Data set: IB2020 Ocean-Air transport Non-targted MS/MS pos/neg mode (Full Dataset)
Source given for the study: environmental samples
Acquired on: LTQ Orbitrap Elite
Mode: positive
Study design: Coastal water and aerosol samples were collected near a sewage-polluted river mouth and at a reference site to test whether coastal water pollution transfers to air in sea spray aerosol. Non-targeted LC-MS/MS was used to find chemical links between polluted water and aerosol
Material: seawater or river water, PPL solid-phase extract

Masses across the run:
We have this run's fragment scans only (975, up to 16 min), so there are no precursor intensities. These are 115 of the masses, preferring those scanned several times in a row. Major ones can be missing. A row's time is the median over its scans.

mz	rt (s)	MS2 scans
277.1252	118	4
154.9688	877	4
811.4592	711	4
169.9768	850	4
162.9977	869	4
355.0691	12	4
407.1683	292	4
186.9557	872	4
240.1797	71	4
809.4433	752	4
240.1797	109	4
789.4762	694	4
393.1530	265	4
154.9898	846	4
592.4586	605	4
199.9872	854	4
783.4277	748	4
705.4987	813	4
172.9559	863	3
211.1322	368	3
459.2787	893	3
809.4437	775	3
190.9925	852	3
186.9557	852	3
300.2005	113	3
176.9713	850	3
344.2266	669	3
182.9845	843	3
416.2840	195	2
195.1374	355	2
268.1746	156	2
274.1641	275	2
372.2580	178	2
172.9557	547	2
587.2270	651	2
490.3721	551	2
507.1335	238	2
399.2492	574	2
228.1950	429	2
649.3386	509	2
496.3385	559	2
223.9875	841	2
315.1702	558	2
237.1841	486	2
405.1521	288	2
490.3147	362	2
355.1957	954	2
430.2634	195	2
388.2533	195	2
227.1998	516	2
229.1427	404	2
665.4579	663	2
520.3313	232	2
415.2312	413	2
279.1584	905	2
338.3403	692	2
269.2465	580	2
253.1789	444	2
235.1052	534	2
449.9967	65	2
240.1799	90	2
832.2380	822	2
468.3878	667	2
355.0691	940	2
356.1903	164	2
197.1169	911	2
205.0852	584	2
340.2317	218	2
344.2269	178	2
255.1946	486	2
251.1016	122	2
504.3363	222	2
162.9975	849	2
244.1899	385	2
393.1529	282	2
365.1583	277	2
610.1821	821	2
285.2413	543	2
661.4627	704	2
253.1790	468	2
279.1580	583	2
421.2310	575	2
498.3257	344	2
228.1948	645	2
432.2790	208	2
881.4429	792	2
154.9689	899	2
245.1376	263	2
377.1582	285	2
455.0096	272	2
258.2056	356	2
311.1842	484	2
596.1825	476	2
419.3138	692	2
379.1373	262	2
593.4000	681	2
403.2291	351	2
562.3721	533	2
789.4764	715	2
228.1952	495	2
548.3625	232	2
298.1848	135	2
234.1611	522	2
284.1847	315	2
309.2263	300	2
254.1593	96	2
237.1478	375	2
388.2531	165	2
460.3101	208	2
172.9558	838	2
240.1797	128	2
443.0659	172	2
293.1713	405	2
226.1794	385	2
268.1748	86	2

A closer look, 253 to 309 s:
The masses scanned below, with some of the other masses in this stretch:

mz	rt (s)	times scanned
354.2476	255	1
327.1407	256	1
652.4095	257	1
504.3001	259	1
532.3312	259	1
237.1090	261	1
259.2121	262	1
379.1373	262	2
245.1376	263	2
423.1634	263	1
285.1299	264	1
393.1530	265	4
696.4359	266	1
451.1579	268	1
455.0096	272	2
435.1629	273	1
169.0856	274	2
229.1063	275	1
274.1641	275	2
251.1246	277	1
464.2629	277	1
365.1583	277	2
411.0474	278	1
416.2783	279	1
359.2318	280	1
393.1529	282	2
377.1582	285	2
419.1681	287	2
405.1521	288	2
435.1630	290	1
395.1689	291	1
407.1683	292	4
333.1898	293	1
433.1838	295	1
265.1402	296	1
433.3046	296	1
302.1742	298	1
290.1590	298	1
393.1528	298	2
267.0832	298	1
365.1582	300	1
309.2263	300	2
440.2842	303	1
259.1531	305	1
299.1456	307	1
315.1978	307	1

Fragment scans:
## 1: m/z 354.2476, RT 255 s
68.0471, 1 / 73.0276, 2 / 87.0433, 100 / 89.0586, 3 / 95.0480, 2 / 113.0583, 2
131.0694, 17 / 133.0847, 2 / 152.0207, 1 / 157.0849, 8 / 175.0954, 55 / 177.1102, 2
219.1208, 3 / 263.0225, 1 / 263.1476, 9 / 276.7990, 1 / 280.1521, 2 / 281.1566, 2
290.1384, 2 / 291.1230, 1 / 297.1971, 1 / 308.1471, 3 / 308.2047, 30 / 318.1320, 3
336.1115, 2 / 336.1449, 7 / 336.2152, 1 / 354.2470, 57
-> Tentative composition C16H36NO7+.
Peak assignments: 354.2470 = precursor | 308.2047 = C14H30NO6+ (C2H6O lost) | 175.0954 = C8H15O4+ | 157.0849 = C8H13O3+ | 131.0694 = C6H11O3+ | 87.0433 = C4H7O2+

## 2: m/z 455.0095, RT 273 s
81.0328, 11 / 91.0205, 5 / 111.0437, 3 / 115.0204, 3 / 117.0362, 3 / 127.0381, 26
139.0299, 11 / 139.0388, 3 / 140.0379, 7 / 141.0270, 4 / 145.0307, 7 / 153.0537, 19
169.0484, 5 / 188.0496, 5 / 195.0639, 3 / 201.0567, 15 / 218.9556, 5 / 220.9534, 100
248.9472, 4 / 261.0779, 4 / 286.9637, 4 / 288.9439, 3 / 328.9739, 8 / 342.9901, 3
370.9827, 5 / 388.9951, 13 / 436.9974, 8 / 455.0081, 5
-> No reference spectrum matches. Formula: undetermined. Small ions: 169.0484 C8H9O4+, 153.0537 C8H9O3+, 127.0381 C6H7O3+, 81.0328 C5H5O+.

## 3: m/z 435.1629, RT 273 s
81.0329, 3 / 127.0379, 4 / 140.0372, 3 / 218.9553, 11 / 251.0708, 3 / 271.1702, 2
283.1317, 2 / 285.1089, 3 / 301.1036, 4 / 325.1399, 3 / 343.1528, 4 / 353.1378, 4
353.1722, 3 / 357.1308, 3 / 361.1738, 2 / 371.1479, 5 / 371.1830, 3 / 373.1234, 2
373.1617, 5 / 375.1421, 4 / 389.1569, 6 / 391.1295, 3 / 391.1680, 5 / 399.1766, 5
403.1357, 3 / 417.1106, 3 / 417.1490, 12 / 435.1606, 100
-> Tentative composition C22H27O9+.

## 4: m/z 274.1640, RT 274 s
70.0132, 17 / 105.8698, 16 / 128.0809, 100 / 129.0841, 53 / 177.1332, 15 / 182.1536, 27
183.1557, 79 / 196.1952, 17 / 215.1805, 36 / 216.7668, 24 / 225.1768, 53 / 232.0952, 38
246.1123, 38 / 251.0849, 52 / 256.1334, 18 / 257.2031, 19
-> Ion formula C13H24NO5+; adduct and structure open. A better scan would help confirm this.

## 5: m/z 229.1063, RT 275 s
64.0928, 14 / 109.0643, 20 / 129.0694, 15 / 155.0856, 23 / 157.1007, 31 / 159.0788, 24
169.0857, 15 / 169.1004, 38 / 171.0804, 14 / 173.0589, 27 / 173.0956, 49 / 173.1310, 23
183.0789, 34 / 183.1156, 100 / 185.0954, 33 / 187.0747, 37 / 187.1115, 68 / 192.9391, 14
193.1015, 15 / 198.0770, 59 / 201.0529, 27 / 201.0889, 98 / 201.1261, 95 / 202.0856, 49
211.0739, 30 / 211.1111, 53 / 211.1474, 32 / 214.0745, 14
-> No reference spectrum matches. Formula: undetermined. Neutral losses: C2H4O2 to 169.0857. Small ions: 109.0643 C7H9O+.

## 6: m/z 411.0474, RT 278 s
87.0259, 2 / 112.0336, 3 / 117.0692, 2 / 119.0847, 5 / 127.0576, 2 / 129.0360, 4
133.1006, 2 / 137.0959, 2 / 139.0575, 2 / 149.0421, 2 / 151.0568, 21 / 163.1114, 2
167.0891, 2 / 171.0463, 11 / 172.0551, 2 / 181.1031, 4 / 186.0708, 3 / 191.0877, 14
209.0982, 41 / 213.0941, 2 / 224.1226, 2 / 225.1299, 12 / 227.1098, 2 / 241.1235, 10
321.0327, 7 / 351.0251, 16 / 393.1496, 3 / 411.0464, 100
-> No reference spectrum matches. Formula: undetermined. Neutral losses: C2H4O2 to 351.0251. Small ions: 119.0847 C9H11+.

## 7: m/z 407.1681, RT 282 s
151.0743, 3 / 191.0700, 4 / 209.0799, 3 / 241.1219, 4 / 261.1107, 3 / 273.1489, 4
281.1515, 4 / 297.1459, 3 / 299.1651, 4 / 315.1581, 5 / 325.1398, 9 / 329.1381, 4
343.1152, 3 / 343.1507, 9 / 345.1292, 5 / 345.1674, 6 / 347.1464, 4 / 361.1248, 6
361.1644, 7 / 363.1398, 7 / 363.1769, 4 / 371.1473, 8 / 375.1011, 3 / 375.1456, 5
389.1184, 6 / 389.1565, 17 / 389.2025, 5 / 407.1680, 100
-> Ion formula C21H27O8+; adduct and structure open.

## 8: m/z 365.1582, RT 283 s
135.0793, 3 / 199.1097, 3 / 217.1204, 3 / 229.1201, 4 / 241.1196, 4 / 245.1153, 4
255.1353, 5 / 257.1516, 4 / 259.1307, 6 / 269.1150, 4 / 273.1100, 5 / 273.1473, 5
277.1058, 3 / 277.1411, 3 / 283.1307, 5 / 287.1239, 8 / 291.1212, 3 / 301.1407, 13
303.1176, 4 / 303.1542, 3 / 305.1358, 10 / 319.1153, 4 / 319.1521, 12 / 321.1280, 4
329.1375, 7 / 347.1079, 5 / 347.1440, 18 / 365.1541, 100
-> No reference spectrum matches. Formula: undetermined. Neutral losses: CH2O2 to 319.1521, C2H6O to 319.1153, C2H4O2 to 305.1358, CH2O2 + H2O to 301.1407. Small ions: 135.0793 C9H11O+.

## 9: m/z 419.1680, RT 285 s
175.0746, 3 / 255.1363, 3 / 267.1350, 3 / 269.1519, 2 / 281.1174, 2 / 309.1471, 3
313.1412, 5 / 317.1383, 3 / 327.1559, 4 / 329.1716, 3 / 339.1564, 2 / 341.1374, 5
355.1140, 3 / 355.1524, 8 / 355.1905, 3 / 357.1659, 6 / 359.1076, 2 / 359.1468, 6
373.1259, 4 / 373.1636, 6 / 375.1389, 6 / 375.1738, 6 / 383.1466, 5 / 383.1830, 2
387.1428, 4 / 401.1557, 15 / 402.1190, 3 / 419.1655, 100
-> Tentative composition C22H27O8+. A better scan would help confirm this.
Peak assignments: 419.1655 = precursor | 401.1557 = C22H25O7+ (H2O lost) | 383.1466 = C22H23O6+ (2 H2O lost) | 373.1259 = C20H21O7+ (C2H6O lost) | 359.1468 = C20H23O6+ (C2H4O2 lost) | 357.1659 = C21H25O5+ (CH2O3 lost) | 355.1524 = C21H23O5+ (CH2O2 + H2O lost) | 355.1140 = C20H19O6+ | 339.1564 = C21H23O4+ (CH4O4 lost) | 329.1716 = C20H25O4+ (C2H2O4 lost) | 327.1559 = C20H23O4+ (C2H4O4 lost) | 313.1412 = C19H21O4+ (C3H6O4 lost) | 309.1471 = C20H21O3+ (C2H6O5 lost) | 269.1519 = C18H21O2+ (C4H6O6 lost) | 255.1363 = C17H19O2+ (C5H8O6 lost) | 175.0746 = C11H11O2+

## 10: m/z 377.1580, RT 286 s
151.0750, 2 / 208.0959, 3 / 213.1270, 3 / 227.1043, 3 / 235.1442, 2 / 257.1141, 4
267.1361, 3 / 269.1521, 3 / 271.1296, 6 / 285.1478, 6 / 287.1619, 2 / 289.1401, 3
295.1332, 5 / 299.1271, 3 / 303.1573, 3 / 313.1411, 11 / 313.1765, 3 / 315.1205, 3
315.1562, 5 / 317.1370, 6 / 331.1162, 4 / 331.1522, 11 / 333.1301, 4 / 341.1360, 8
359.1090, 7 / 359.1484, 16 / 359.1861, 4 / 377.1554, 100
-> Likely formula C20H24O7 ([M+H]+, ion C20H25O7+). A better scan would help confirm this.
Peak assignments: 377.1554 = precursor | 341.1360 = C20H21O5+ (2 H2O lost) | 333.1301 = C18H21O6+ (C2H4O lost) | 331.1522 = C19H23O5+ (CH2O2 lost) | 331.1162 = C18H19O6+ (C2H6O lost) | 317.1370 = C18H21O5+ (C2H4O2 lost) | 315.1562 = C19H23O4+ (CH2O3 lost) | 315.1205 = C18H19O5+ (C2H6O2 lost) | 313.1411 = C19H21O4+ (CH2O2 + H2O lost) | 303.1573 = C18H23O4+ (C2H2O3 lost) | 287.1619 = C18H23O3+ (C2H2O4 lost) | 269.1521 = C18H21O2+ (C2H4O5 lost) | 267.1361 = C18H19O2+ (C2H6O5 lost) | 227.1043 = C15H15O2+ (C5H10O5 lost) | 151.0750 = C9H11O2+

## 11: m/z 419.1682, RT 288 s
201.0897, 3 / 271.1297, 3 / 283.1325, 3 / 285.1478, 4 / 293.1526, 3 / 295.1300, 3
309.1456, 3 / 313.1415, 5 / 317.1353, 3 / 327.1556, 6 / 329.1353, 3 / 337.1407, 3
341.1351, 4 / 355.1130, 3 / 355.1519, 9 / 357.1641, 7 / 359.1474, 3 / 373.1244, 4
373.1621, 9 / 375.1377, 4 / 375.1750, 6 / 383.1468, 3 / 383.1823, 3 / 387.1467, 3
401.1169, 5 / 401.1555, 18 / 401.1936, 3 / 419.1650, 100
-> Ion formula C22H27O8+; adduct and structure open.
Peak assignments: 419.1650 = precursor | 401.1555 = C22H25O7+ (H2O lost) | 383.1468 = C22H23O6+ (2 H2O lost) | 373.1621 = C21H25O6+ (CH2O2 lost) | 373.1244 = C20H21O7+ (C2H6O lost) | 359.1474 = C20H23O6+ (C2H4O2 lost) | 355.1519 = C21H23O5+ (CH2O2 + H2O lost) | 341.1351 = C20H21O5+ (C2H6O3 lost) | 337.1407 = C21H21O4+ | 329.1353 = C19H21O5+ (C3H6O3 lost) | 317.1353 = C18H21O5+ (C4H6O3 lost) | 313.1415 = C19H21O4+ (C3H6O4 lost) | 309.1456 = C20H21O3+ (C2H6O5 lost) | 295.1300 = C19H19O3+ (C3H8O5 lost) | 293.1526 = C20H21O2+ (C2H6O6 lost) | 201.0897 = C13H13O2+

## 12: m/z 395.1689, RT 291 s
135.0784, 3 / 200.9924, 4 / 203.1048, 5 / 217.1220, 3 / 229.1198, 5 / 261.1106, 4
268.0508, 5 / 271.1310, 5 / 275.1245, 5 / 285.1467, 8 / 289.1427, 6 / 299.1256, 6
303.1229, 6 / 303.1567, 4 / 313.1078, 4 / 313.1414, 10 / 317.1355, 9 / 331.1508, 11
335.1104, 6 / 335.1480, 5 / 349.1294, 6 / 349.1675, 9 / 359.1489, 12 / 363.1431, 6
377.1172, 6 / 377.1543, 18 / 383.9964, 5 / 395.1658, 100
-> Likely formula C20H26O8 ([M+H]+, ion C20H27O8+).

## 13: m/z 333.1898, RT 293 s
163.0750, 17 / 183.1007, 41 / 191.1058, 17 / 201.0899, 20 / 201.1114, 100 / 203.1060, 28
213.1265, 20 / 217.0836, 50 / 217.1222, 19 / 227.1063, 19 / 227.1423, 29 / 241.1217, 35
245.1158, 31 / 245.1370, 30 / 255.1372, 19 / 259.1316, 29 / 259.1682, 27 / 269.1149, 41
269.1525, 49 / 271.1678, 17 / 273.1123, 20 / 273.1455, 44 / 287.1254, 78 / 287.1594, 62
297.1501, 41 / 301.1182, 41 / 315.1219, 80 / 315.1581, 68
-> Likely formula C16H28O7 ([M+H]+, ion C16H29O7+).

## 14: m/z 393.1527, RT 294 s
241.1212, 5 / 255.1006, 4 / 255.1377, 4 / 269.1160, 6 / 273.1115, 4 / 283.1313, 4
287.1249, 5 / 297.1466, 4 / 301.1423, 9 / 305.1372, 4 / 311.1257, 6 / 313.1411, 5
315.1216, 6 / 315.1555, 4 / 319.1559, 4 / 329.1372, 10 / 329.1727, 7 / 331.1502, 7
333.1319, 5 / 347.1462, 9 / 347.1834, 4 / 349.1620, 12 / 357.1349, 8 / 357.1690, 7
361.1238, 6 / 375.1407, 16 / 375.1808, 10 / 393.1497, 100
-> Ion formula C20H25O8+; adduct and structure open.
Peak assignments: 393.1497 = precursor | 375.1407 = C20H23O7+ (H2O lost) | 349.1620 = C19H25O6+ (CO2 lost) | 347.1462 = C19H23O6+ (CH2O2 lost) | 333.1319 = C18H21O6+ (C2H4O2 lost) | 315.1216 = C18H19O5+ (C2H6O3 lost) | 313.1411 = C19H21O4+ (CH4O4 lost) | 311.1257 = C19H19O4+ | 305.1372 = C17H21O5+ (C3H4O3 lost) | 301.1423 = C18H21O4+ (C2H4O4 lost) | 297.1466 = C19H21O3+ (CH4O5 lost) | 287.1249 = C17H19O4+ (C3H6O4 lost) | 283.1313 = C18H19O3+ (C2H6O5 lost) | 269.1160 = C17H17O3+ (C3H8O5 lost) | 255.1006 = C16H15O3+ (C4H10O5 lost) | 241.1212 = C16H17O2+ (C4H8O6 lost)

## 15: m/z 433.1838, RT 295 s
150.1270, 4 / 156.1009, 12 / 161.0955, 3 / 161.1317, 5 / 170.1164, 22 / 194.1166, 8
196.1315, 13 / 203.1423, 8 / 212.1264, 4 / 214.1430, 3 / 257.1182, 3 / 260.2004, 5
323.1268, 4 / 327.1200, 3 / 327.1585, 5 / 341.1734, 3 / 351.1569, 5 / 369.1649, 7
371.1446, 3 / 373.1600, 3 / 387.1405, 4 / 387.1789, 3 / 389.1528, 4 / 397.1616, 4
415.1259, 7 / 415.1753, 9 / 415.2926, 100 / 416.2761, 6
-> Ion formula C23H29O8+; adduct and structure open. A better scan would help confirm this.

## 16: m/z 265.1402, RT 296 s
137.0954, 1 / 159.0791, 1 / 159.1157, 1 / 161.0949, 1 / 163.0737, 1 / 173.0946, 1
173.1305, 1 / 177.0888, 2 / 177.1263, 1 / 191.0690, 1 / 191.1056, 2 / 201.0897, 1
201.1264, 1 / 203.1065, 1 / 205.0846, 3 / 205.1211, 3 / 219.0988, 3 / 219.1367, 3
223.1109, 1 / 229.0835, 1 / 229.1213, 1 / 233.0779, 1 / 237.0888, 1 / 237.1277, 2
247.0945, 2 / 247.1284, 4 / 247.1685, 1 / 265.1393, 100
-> Tentative composition C13H22NaO4+.

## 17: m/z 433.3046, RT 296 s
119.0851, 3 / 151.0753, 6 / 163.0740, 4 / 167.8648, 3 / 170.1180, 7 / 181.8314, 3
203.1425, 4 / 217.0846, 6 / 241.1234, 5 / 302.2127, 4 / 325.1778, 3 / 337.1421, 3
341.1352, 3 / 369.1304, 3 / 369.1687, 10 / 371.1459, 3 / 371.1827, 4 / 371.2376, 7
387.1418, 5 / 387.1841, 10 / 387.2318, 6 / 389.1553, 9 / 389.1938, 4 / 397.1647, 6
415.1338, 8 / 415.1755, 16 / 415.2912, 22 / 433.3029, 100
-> Tentative composition C25H41N2O4+.

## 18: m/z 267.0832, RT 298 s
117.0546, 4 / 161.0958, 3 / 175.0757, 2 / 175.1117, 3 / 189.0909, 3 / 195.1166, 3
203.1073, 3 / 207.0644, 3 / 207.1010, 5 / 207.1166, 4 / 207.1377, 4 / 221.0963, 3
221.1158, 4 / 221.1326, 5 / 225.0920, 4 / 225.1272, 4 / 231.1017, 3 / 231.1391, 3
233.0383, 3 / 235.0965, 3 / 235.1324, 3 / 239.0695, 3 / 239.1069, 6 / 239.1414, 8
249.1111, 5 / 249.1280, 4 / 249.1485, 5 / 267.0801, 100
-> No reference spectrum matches. Formula: undetermined.

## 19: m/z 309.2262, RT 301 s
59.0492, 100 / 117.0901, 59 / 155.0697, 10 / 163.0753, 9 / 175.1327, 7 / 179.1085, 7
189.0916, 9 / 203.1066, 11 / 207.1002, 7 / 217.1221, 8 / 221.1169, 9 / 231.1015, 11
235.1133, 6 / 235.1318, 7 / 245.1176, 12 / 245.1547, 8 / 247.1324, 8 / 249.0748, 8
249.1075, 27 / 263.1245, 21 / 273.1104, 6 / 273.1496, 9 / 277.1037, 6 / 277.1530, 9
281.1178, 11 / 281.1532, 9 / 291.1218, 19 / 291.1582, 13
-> [M+H]+ of C15H32O6; probably PPG (5), CC(O)COC(C)COC(C)COC(C)COC(C)CO or a near isomer. Likely class: Organooxygen compounds.
Peak assignments: 155.0697 = C8H11O3+ | 117.0901 = C6H13O2+ (C9H20O4 lost) | 59.0492 = C3H7O+
Ranked candidates for C15H32O6 [M+H]+: 0.41 PPG (5), CC(O)COC(C)COC(C)COC(C)COC(C)CO | 0.59 none of these

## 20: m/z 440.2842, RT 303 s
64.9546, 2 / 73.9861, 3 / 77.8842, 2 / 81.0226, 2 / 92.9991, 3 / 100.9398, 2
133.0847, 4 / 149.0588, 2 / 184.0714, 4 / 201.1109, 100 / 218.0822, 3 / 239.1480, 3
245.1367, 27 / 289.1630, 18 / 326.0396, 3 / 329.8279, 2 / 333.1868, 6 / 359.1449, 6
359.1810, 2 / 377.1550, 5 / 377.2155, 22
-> Likely formula C20H38O9 ([M+NH4]+, ion C20H42NO9+).
Peak assignments: 377.2155 = C18H33O8+ | 201.1109 = C10H17O4+
Ranked candidates for C20H38O9 [M+NH4]+: 0.12 CCOCCOCCOCCOCCOCCOC(=O)CCCCCCC(=O)O (in silico) | 0.05 CCOCCOCCOC(=O)CCCCCCC(=O)OCCOCCOCCO (in silico) | 0.83 none of these

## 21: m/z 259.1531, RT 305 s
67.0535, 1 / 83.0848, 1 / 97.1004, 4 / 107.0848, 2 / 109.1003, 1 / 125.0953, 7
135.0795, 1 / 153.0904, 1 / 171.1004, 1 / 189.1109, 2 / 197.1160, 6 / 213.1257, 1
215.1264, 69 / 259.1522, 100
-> Tentatively 1,4,7-trioxacyclohexadecane-8,16-dione, O=C1CCCCCCCC(=O)OCCOCCO1 or a related isomer (C13H22O5, [M+H]+).
Peak assignments: 259.1522 = precursor | 215.1264 = C11H19O4+ (C2H4O lost) | 197.1160 = C11H17O3+ (C2H6O2 lost) | 125.0953 = C8H13O+ (C5H10O4 lost) | 97.1004 = C7H13+ (C6H10O5 lost)
Ranked candidates: 0.36 1,4,7-trioxacyclohexadecane-8,16-dione, O=C1CCCCCCCC(=O)OCCOCCO1 as [M+H]+ | 0.05 9-[2-(2-hydroxyethoxy)ethoxy]-9-oxononanoic acid, O=C(O)CCCCCCCC(=O)OCCOCCO as [M+H-H2O]+ | 0.04 bis(2-hydroxyethyl) nonanedioate, O=C(CCCCCCCC(=O)OCCO)OCCO as [M+H-H2O]+ | 0.55 none of these

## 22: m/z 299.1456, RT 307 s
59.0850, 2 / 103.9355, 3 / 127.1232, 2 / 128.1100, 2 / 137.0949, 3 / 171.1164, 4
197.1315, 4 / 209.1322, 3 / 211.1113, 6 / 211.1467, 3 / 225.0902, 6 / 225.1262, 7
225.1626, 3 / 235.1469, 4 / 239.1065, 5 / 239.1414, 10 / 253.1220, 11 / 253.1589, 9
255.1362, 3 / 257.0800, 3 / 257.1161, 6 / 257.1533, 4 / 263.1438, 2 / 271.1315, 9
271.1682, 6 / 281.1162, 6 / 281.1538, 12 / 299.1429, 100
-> Tentative composition C13H24NaO6+. This ion alone may not settle the call.

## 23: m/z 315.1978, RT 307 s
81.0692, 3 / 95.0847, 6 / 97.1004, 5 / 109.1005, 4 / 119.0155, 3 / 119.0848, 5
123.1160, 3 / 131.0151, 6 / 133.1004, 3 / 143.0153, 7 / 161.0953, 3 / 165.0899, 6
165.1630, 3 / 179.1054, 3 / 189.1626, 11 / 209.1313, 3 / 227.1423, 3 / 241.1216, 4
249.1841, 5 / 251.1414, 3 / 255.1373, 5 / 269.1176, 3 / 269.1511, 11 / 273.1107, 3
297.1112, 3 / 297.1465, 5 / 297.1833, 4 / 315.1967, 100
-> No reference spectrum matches. Formula: undetermined. Small ions: 165.1630 C12H21+, 123.1160 C9H15+, 109.1005 C8H13+, 97.1004 C7H13+, 95.0847 C7H11+, 81.0692 C6H9+.

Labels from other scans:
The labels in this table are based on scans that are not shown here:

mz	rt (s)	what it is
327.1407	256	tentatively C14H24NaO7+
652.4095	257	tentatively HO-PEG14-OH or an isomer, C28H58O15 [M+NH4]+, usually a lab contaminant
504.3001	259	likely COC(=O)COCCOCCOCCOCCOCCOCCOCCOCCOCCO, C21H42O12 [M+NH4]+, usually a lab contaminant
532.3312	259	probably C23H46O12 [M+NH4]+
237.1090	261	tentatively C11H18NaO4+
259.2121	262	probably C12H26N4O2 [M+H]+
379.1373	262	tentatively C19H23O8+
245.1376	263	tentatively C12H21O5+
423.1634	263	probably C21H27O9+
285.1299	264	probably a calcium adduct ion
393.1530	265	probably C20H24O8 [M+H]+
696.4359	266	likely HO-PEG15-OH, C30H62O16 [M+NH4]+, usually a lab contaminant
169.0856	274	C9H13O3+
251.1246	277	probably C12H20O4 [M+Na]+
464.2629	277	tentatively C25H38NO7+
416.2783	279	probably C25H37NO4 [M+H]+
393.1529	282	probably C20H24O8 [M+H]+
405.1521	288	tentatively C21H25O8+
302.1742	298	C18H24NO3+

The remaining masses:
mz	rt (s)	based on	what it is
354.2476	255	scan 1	tentatively C16H36NO7+
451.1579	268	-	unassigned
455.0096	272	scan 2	unassigned
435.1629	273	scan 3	tentatively C22H27O9+
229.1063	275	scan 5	unassigned
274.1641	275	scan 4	probably C13H24NO5+
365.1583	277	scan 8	unassigned
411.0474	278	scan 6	unassigned
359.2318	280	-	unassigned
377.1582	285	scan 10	probably C20H24O7 [M+H]+
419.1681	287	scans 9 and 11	tentatively C22H27O8+
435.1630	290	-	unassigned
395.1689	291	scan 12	probably C20H26O8 [M+H]+
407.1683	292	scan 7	probably C21H27O8+
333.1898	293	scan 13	probably C16H28O7 [M+H]+
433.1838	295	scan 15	probably C23H29O8+
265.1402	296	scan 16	tentatively C13H22NaO4+
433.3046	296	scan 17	tentatively C25H41N2O4+
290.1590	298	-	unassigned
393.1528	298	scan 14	C20H25O8+
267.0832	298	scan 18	unassigned
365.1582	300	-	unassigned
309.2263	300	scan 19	likely PPG (5) or an isomer, C15H32O6 [M+H]+, usually a lab contaminant
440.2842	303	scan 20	probably C20H38O9 [M+NH4]+
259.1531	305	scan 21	tentatively 1,4,7-trioxacyclohexadecane-8,16-dione or an isomer, C13H22O5 [M+H]+, usually a lab contaminant
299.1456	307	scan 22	tentatively C13H24NaO6+
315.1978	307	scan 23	unassigned